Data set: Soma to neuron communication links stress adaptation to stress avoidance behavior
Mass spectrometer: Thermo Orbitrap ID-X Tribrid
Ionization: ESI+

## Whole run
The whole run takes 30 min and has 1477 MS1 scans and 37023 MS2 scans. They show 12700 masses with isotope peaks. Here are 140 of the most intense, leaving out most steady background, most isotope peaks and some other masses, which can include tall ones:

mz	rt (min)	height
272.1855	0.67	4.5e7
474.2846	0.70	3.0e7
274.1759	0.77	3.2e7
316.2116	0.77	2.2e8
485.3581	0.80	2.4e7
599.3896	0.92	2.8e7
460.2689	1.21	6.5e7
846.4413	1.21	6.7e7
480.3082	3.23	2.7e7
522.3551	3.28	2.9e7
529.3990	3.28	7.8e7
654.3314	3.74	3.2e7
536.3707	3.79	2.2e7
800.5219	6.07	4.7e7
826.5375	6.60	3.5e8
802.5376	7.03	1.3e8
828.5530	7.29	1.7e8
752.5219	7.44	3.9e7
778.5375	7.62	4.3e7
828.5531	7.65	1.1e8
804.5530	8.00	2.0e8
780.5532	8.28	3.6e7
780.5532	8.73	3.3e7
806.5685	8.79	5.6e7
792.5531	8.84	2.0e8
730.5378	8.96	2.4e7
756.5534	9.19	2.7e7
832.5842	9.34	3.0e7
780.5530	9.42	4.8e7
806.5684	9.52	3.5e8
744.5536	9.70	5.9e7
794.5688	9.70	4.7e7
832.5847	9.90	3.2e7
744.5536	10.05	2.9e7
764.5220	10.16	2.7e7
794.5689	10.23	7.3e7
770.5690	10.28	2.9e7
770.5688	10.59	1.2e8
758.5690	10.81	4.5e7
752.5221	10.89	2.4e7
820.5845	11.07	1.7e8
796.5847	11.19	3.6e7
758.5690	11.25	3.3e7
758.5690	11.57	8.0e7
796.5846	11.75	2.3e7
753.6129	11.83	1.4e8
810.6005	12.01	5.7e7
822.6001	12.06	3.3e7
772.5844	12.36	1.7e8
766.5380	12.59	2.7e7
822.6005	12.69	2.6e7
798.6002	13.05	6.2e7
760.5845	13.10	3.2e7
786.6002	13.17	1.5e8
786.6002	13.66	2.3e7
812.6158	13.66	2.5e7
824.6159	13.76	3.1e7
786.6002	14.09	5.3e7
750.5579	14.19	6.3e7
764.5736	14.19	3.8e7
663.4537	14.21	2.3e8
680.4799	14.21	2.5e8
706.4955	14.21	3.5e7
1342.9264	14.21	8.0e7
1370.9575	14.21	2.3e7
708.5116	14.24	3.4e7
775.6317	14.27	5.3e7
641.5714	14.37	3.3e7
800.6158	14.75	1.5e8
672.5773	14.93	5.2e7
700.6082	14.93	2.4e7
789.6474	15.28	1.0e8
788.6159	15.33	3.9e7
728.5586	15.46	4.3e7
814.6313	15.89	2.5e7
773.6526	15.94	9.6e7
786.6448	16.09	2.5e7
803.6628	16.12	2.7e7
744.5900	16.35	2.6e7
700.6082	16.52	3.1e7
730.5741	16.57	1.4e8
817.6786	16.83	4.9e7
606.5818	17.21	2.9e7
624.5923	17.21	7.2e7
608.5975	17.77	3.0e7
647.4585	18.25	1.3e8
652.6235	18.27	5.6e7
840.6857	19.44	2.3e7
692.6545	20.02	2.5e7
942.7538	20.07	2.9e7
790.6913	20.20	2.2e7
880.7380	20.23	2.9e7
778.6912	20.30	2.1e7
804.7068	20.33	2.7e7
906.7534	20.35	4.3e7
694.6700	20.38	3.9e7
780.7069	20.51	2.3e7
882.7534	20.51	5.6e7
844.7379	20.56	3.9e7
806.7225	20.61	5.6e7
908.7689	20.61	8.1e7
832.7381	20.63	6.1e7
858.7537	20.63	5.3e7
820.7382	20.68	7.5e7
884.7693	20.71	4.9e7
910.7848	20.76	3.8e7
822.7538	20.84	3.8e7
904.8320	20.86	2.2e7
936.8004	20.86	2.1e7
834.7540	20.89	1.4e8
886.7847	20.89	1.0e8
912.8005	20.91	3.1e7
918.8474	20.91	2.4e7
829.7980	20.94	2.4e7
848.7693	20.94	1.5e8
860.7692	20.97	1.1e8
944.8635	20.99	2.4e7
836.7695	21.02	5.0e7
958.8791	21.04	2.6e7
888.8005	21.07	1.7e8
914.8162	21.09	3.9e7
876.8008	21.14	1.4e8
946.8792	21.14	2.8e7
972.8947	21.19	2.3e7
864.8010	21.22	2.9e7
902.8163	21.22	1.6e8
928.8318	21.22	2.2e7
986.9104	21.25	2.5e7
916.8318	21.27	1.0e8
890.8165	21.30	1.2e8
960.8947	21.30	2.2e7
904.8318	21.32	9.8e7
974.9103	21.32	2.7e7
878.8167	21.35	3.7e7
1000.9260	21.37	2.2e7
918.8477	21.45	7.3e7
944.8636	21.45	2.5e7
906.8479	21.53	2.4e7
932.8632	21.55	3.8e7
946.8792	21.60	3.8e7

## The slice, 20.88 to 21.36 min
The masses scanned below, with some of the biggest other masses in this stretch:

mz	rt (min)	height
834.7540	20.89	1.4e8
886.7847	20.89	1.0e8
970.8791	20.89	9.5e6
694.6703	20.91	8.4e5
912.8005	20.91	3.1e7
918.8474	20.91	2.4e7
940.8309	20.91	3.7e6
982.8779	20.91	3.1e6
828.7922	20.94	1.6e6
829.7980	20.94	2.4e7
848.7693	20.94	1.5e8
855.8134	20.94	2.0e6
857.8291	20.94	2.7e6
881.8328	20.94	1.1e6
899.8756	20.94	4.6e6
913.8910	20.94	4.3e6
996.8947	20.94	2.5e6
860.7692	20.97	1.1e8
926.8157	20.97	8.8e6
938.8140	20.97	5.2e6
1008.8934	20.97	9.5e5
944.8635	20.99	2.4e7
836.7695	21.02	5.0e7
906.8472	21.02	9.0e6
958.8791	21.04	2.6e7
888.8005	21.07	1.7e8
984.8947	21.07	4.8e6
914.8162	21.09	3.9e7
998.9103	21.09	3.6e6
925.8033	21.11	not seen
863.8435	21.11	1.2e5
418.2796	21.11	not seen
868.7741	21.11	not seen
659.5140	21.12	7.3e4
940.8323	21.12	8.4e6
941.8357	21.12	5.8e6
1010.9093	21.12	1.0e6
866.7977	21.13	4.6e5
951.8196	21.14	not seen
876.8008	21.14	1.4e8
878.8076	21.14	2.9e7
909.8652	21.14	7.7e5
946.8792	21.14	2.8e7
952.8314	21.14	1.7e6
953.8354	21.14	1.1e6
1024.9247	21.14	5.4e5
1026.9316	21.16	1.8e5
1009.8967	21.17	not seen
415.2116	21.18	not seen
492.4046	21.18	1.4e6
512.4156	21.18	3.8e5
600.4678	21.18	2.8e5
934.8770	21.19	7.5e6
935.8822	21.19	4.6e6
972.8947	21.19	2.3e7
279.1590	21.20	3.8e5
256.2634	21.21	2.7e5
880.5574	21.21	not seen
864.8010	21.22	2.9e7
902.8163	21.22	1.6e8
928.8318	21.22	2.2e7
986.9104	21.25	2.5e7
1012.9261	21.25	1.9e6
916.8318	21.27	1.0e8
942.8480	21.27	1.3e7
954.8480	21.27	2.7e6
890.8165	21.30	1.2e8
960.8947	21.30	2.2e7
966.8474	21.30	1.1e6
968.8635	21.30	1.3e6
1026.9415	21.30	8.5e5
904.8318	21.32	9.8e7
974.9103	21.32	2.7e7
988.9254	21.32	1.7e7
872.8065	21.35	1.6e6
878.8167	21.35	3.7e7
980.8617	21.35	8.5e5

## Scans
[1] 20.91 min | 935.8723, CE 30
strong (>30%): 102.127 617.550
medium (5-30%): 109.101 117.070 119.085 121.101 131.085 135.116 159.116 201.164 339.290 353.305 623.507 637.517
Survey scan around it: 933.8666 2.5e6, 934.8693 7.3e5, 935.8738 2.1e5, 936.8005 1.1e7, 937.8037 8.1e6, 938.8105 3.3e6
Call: Tentative composition C58H115N2O6+. Another ion of the same compound would help confirm this.
Fragment ions:
  102.127 C6H16N+
  109.101 C8H13+
  117.070 C9H9+
  119.085 C9H11+
  121.101 C9H13+
  131.085 C10H11+
  135.116 C10H15+
  159.116 C12H15+
  201.164 C15H21+

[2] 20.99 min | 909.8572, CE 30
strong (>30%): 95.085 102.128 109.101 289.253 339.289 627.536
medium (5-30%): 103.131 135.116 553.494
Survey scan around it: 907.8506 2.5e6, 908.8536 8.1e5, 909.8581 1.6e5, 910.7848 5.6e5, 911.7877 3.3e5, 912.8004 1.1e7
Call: Tentative composition C56H113N2O6+. Another ion of the same compound would help confirm this.
Fragment ions:
  95.085 C7H11+
  102.128 C6H16N+
  109.101 C8H13+
  135.116 C10H15+
  289.253 C20H33O+
  339.289 C21H39O3+
  553.494 C33H65N2O4+

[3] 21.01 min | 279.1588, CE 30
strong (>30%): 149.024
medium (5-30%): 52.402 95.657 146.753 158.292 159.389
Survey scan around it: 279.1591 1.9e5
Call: The ion is C16H23O4+. This scan alone may not settle the call.

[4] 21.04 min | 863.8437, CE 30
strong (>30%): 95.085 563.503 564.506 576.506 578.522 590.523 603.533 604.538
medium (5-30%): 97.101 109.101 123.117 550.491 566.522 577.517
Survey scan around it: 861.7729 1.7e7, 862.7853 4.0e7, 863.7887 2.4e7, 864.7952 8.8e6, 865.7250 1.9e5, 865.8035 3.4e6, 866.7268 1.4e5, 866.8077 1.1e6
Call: By mass alone: 123.117 C9H15+, 109.101 C8H13+, 97.101 C7H13+, 95.085 C7H11+. Formula: undetermined. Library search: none. The spectrum may be mixed.

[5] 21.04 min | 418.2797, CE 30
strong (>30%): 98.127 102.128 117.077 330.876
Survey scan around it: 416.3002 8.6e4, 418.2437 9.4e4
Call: Tentative composition C21H40NO7+. This scan alone may not settle the call.

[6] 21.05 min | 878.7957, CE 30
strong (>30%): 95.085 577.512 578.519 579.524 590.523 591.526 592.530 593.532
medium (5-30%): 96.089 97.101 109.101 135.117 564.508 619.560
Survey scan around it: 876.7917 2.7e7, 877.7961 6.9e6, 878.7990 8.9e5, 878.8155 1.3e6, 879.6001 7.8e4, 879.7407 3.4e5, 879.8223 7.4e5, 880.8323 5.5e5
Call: By mass alone: 109.101 C8H13+, 97.101 C7H13+, 95.085 C7H11+. Formula: undetermined. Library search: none. The spectrum may be mixed.

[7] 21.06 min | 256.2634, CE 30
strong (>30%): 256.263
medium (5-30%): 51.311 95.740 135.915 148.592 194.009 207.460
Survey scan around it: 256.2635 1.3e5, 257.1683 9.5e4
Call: Tentative composition C16H34NO+. Possibly formed in the source.

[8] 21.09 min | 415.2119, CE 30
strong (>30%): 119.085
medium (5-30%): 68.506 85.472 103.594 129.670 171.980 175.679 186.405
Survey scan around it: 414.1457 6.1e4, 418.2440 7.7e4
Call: Tentative composition C24H31O6+. This scan alone may not settle the call. Much of the strong signal is not assigned to this ion.

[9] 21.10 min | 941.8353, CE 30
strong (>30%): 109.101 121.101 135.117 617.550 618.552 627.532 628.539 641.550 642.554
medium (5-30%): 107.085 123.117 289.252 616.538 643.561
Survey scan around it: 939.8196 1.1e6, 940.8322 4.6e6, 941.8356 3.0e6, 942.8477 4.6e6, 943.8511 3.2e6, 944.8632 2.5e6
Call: The ion is C60H110NO6+. Class: Glycerolipids. The selected precursor is its M+1 isotope peak.

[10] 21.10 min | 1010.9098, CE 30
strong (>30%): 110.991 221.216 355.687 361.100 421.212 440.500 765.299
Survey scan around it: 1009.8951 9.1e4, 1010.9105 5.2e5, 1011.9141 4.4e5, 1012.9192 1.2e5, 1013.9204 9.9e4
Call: Tentative composition C65H120NO6+. Much of the strong signal is not assigned to this ion.

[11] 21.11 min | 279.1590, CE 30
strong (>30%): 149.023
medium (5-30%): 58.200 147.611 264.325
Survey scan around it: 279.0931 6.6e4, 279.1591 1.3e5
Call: C16H23O4+; most likely C16H22O4 as [M+H]+. No structure assigned. Class: Benzene and substituted derivatives. This scan alone may not settle the call.
Fragment ions:
  149.023 C8H5O3+
Structure candidates for C16H22O4 [M+H]+, most likely first:
  Dibutyl phthalate, CCCCOC(=O)c1ccccc1C(=O)OCCCC: 29%
  Diisobutyl phthalate, CC(C)COC(=O)c1ccccc1C(=O)OCC(C)C: 12%
  Octyl hydrogen phthalate, CCCCCCCCOC(=O)c1ccccc1C(=O)O: 3%
  something else: 56%

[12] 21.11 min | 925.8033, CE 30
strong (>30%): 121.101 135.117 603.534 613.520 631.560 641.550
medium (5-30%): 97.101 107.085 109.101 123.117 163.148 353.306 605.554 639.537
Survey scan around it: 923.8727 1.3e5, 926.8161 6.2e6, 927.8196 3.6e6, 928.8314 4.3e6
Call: Tentative composition C59H106NO6+. Class: Glycerolipids. The selected precursor is its M+1 isotope peak.

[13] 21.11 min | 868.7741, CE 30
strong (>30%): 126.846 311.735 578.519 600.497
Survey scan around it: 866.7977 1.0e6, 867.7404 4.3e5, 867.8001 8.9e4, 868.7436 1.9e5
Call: Tentative composition C56H102NO5+. Another ion of the same compound would help confirm this.

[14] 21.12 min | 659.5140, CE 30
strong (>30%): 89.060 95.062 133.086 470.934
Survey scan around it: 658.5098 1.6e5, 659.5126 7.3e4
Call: C33H72NO11+; most likely C33H68O11 as [M+NH4]+. No structure assigned. Class: Organooxygen compounds. The selected precursor is its M+1 isotope peak.

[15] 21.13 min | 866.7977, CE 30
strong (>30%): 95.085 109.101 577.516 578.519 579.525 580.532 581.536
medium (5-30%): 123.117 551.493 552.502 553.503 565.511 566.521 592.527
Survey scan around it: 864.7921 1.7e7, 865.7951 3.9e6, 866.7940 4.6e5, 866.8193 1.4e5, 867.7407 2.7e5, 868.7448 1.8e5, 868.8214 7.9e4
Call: By mass alone: 123.117 C9H15+, 109.101 C8H13+, 95.085 C7H11+. Formula: undetermined. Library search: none.

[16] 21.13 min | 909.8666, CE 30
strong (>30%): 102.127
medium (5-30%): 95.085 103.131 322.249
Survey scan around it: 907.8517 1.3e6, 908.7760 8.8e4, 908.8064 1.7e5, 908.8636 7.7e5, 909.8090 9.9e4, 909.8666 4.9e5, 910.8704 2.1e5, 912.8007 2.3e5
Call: The ion is C57H114NO6+. The selected precursor is its M+1 isotope peak.

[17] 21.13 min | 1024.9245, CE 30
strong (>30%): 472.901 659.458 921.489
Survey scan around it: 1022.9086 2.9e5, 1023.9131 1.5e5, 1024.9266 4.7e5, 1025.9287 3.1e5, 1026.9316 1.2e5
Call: Tentative composition C66H122NO6+. This scan alone may not settle the call. Much of the strong signal is not assigned to this ion.

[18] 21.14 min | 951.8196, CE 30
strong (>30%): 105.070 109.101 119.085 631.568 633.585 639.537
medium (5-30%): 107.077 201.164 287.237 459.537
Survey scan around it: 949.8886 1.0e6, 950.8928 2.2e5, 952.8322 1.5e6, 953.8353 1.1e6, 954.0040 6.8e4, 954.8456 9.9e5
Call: Tentative composition C61H108NO6+. The selected precursor is its M+1 isotope peak.

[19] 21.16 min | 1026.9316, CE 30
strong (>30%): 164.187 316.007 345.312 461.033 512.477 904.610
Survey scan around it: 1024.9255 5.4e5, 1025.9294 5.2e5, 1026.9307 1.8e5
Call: Tentative composition C66H122NO6+. The selected precursor is its M+2 isotope peak.

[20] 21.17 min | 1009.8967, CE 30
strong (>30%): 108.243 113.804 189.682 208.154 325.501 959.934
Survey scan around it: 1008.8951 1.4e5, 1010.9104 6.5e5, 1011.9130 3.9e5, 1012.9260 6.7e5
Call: Tentative composition C65H118NO6+. The selected precursor is its M+1 isotope peak.

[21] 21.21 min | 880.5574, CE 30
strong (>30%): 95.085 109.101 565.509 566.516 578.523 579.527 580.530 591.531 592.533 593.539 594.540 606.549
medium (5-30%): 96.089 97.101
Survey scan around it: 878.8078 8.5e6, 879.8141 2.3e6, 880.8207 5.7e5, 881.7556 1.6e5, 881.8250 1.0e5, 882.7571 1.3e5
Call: By mass alone: 109.101 C8H13+, 97.101 C7H13+, 95.085 C7H11+. Formula: undetermined. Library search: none.

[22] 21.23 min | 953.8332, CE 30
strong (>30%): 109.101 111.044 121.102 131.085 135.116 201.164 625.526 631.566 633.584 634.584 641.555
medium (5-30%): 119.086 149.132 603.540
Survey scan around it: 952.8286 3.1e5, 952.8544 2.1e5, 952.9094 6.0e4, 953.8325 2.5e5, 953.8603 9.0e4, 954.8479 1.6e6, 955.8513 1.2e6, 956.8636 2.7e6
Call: Tentative composition C61H110NO6+. The selected precursor is its M+1 isotope peak.

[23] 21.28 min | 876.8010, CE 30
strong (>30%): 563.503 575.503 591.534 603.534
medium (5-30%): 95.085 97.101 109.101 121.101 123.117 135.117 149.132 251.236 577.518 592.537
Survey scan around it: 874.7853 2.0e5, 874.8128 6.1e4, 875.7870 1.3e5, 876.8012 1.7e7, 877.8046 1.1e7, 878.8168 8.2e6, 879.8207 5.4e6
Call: Level 3: TG 52:2 | C55H102O6 | [M+NH4]+.
Fragment ions:
  95.085 C7H11+
  97.101 C7H13+
  109.101 C8H13+
  121.101 C9H13+
  123.117 C9H15+
  135.117 C10H15+
  149.132 C11H17+
  251.236 C17H31O+
  563.503 C36H67O4+
  575.503 C37H67O4+
  577.518 C37H69O4+
  591.534 C38H71O4+
  603.534 C39H71O4+

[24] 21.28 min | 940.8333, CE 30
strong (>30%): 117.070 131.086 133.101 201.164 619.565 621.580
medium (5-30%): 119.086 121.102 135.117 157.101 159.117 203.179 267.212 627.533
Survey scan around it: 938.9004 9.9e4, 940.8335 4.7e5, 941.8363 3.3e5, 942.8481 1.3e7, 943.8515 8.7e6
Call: C60H110NO6+; most likely C60H106O6 as [M+NH4]+. No structure assigned. Class: Glycerolipids.
Fragment ions:
  117.070 C9H9+
  119.086 C9H11+
  121.102 C9H13+
  131.086 C10H11+
  133.101 C10H13+
  135.117 C10H15+
  157.101 C12H13+
  159.117 C12H15+
  201.164 C15H21+
  203.179 C15H23+
  619.565 C40H75O4+
  621.580 C40H77O4+
  627.533 C41H71O4+

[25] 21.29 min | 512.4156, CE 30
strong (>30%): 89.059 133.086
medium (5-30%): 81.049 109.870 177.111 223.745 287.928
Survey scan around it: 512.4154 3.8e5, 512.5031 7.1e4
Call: The ion is C26H58NO8+. This scan alone may not settle the call.
Fragment ions:
  89.059 C4H9O2+
  133.086 C6H13O3+
  177.111 C8H17O4+
Structure candidates for C26H54O8 [M+NH4]+, most likely first:
  Dodecylheptaglycol, CCCCCCCCCCCCOCCOCCOCCOCCOCCOCCOCCO: 28%
  CCCCCCOCCOCCOCCOCCOCCOCCOCCOCCCCCC: 11%
  CCCCCCCOCCOCCOCCOCCOCCOCCOCCOCCCCC: 7%
  something else: 54%

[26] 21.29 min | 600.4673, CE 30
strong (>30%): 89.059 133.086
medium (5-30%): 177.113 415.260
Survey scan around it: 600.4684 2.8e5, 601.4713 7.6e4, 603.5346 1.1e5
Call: [M+NH4]+ of C30H62O10; probably Polidocanol, CCCCCCCCCCCCOCCOCCOCCOCCOCCOCCOCCOCCOCCO or a near isomer. Class: Organooxygen compounds.
Fragment ions:
  89.059 C4H9O2+
  133.086 C6H13O3+

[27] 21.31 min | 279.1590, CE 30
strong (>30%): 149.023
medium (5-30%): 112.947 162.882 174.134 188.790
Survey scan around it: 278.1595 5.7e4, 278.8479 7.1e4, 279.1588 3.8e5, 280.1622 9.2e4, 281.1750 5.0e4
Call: Tentative composition C16H23O4+. Class: Benzene and substituted derivatives.
Fragment ions:
  149.023 C8H5O3+
Structure candidates for C16H22O4 [M+H]+, most likely first:
  Diisobutyl phthalate, CC(C)COC(=O)c1ccccc1C(=O)OCC(C)C: 26%
  Dibutyl phthalate, CCCCOC(=O)c1ccccc1C(=O)OCCCC: 5%
  Octyl hydrogen phthalate, CCCCCCCCOC(=O)c1ccccc1C(=O)O: 4%
  something else: 65%

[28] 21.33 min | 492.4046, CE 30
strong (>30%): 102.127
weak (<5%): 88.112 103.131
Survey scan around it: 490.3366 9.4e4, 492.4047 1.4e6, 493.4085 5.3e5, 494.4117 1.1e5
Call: Tentative composition C30H54NO4+.
Fragment ions:
  102.127 C6H16N+

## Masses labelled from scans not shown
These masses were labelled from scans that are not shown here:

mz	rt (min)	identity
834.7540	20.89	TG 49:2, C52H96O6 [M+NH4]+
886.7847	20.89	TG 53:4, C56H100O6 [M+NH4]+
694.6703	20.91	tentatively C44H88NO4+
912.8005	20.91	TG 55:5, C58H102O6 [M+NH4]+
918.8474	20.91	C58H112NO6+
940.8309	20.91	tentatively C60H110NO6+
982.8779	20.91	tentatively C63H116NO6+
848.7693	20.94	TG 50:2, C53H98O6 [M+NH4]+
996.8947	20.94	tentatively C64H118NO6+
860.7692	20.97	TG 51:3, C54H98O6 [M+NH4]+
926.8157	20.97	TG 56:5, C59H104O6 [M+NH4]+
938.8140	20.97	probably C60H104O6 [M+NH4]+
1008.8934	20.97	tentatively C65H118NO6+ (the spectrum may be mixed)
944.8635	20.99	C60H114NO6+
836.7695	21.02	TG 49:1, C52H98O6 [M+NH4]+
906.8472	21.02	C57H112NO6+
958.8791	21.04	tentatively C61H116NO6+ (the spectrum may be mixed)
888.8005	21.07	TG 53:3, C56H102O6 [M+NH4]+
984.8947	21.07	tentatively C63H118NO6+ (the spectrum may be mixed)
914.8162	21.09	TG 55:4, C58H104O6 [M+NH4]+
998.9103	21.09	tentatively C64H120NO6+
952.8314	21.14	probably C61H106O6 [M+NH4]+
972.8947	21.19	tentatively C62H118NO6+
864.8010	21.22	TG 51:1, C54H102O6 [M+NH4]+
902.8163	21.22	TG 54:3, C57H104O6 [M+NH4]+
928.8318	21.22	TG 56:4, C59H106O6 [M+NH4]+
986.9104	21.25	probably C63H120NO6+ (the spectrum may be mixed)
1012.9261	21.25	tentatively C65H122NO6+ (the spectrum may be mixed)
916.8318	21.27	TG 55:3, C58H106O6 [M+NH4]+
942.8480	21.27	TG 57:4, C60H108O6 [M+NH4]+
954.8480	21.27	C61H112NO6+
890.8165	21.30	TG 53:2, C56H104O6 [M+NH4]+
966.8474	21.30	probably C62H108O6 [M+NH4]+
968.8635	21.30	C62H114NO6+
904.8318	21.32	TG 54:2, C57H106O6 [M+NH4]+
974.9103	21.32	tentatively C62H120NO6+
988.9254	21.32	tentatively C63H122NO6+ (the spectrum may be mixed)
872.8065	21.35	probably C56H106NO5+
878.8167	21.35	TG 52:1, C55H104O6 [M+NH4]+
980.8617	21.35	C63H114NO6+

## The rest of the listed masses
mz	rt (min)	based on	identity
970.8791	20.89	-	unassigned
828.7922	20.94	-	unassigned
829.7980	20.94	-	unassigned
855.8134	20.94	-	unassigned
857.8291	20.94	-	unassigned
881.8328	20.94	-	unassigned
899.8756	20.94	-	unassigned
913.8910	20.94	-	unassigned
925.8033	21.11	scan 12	perhaps an isotope peak of C59H106NO6+ (not in the survey scan, so doubtful)
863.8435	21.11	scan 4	unassigned
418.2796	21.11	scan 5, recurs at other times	tentatively C21H40NO7+ (not in the survey scan, so doubtful) (perhaps background, or a peak's tail)
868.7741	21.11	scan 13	tentatively C56H102NO5+ (not in the survey scan, so doubtful)
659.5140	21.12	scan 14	perhaps an isotope peak of C33H72NO11+
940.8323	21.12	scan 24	probably C60H106O6 [M+NH4]+
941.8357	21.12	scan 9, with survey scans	probably an isotope peak of 940.8323
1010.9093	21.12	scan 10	tentatively C65H120NO6+ (the spectrum may be mixed)
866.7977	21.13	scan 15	unassigned
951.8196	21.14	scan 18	perhaps an isotope peak of C61H108NO6+ (not in the survey scan, so doubtful)
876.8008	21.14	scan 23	TG 52:2, C55H102O6 [M+NH4]+
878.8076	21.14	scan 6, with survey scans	probably an isotope peak of 876.8008
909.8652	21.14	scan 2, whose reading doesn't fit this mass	unassigned
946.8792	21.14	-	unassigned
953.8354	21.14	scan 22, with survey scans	probably an isotope peak of 952.8314
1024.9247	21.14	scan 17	tentatively C66H122NO6+ (the spectrum may be mixed)
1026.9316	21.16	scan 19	perhaps an isotope peak of C66H122NO6+
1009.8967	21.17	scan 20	perhaps an isotope peak of C65H118NO6+ (not in the survey scan, so doubtful)
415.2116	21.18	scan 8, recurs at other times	tentatively C24H31O6+ (the spectrum may be mixed) (not in the survey scan, so doubtful) (perhaps background, or a peak's tail)
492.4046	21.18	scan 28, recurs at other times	tentatively C30H54NO4+ (perhaps background, or a peak's tail)
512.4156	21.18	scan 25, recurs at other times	probably C26H58NO8+ (perhaps background, or a peak's tail)
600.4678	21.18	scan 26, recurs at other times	likely Polidocanol or an isomer, C30H62O10 [M+NH4]+, usually a lab contaminant (perhaps background, or a peak's tail)
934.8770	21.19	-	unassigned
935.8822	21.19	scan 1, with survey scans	probably an isotope peak of 934.8770, and not the ion that its scan alone suggests
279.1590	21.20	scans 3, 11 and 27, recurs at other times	probably C16H22O4 [M+H]+ (perhaps background, or a peak's tail)
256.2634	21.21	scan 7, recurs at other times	tentatively C16H34NO+ (perhaps background, or a peak's tail)
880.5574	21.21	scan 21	unassigned
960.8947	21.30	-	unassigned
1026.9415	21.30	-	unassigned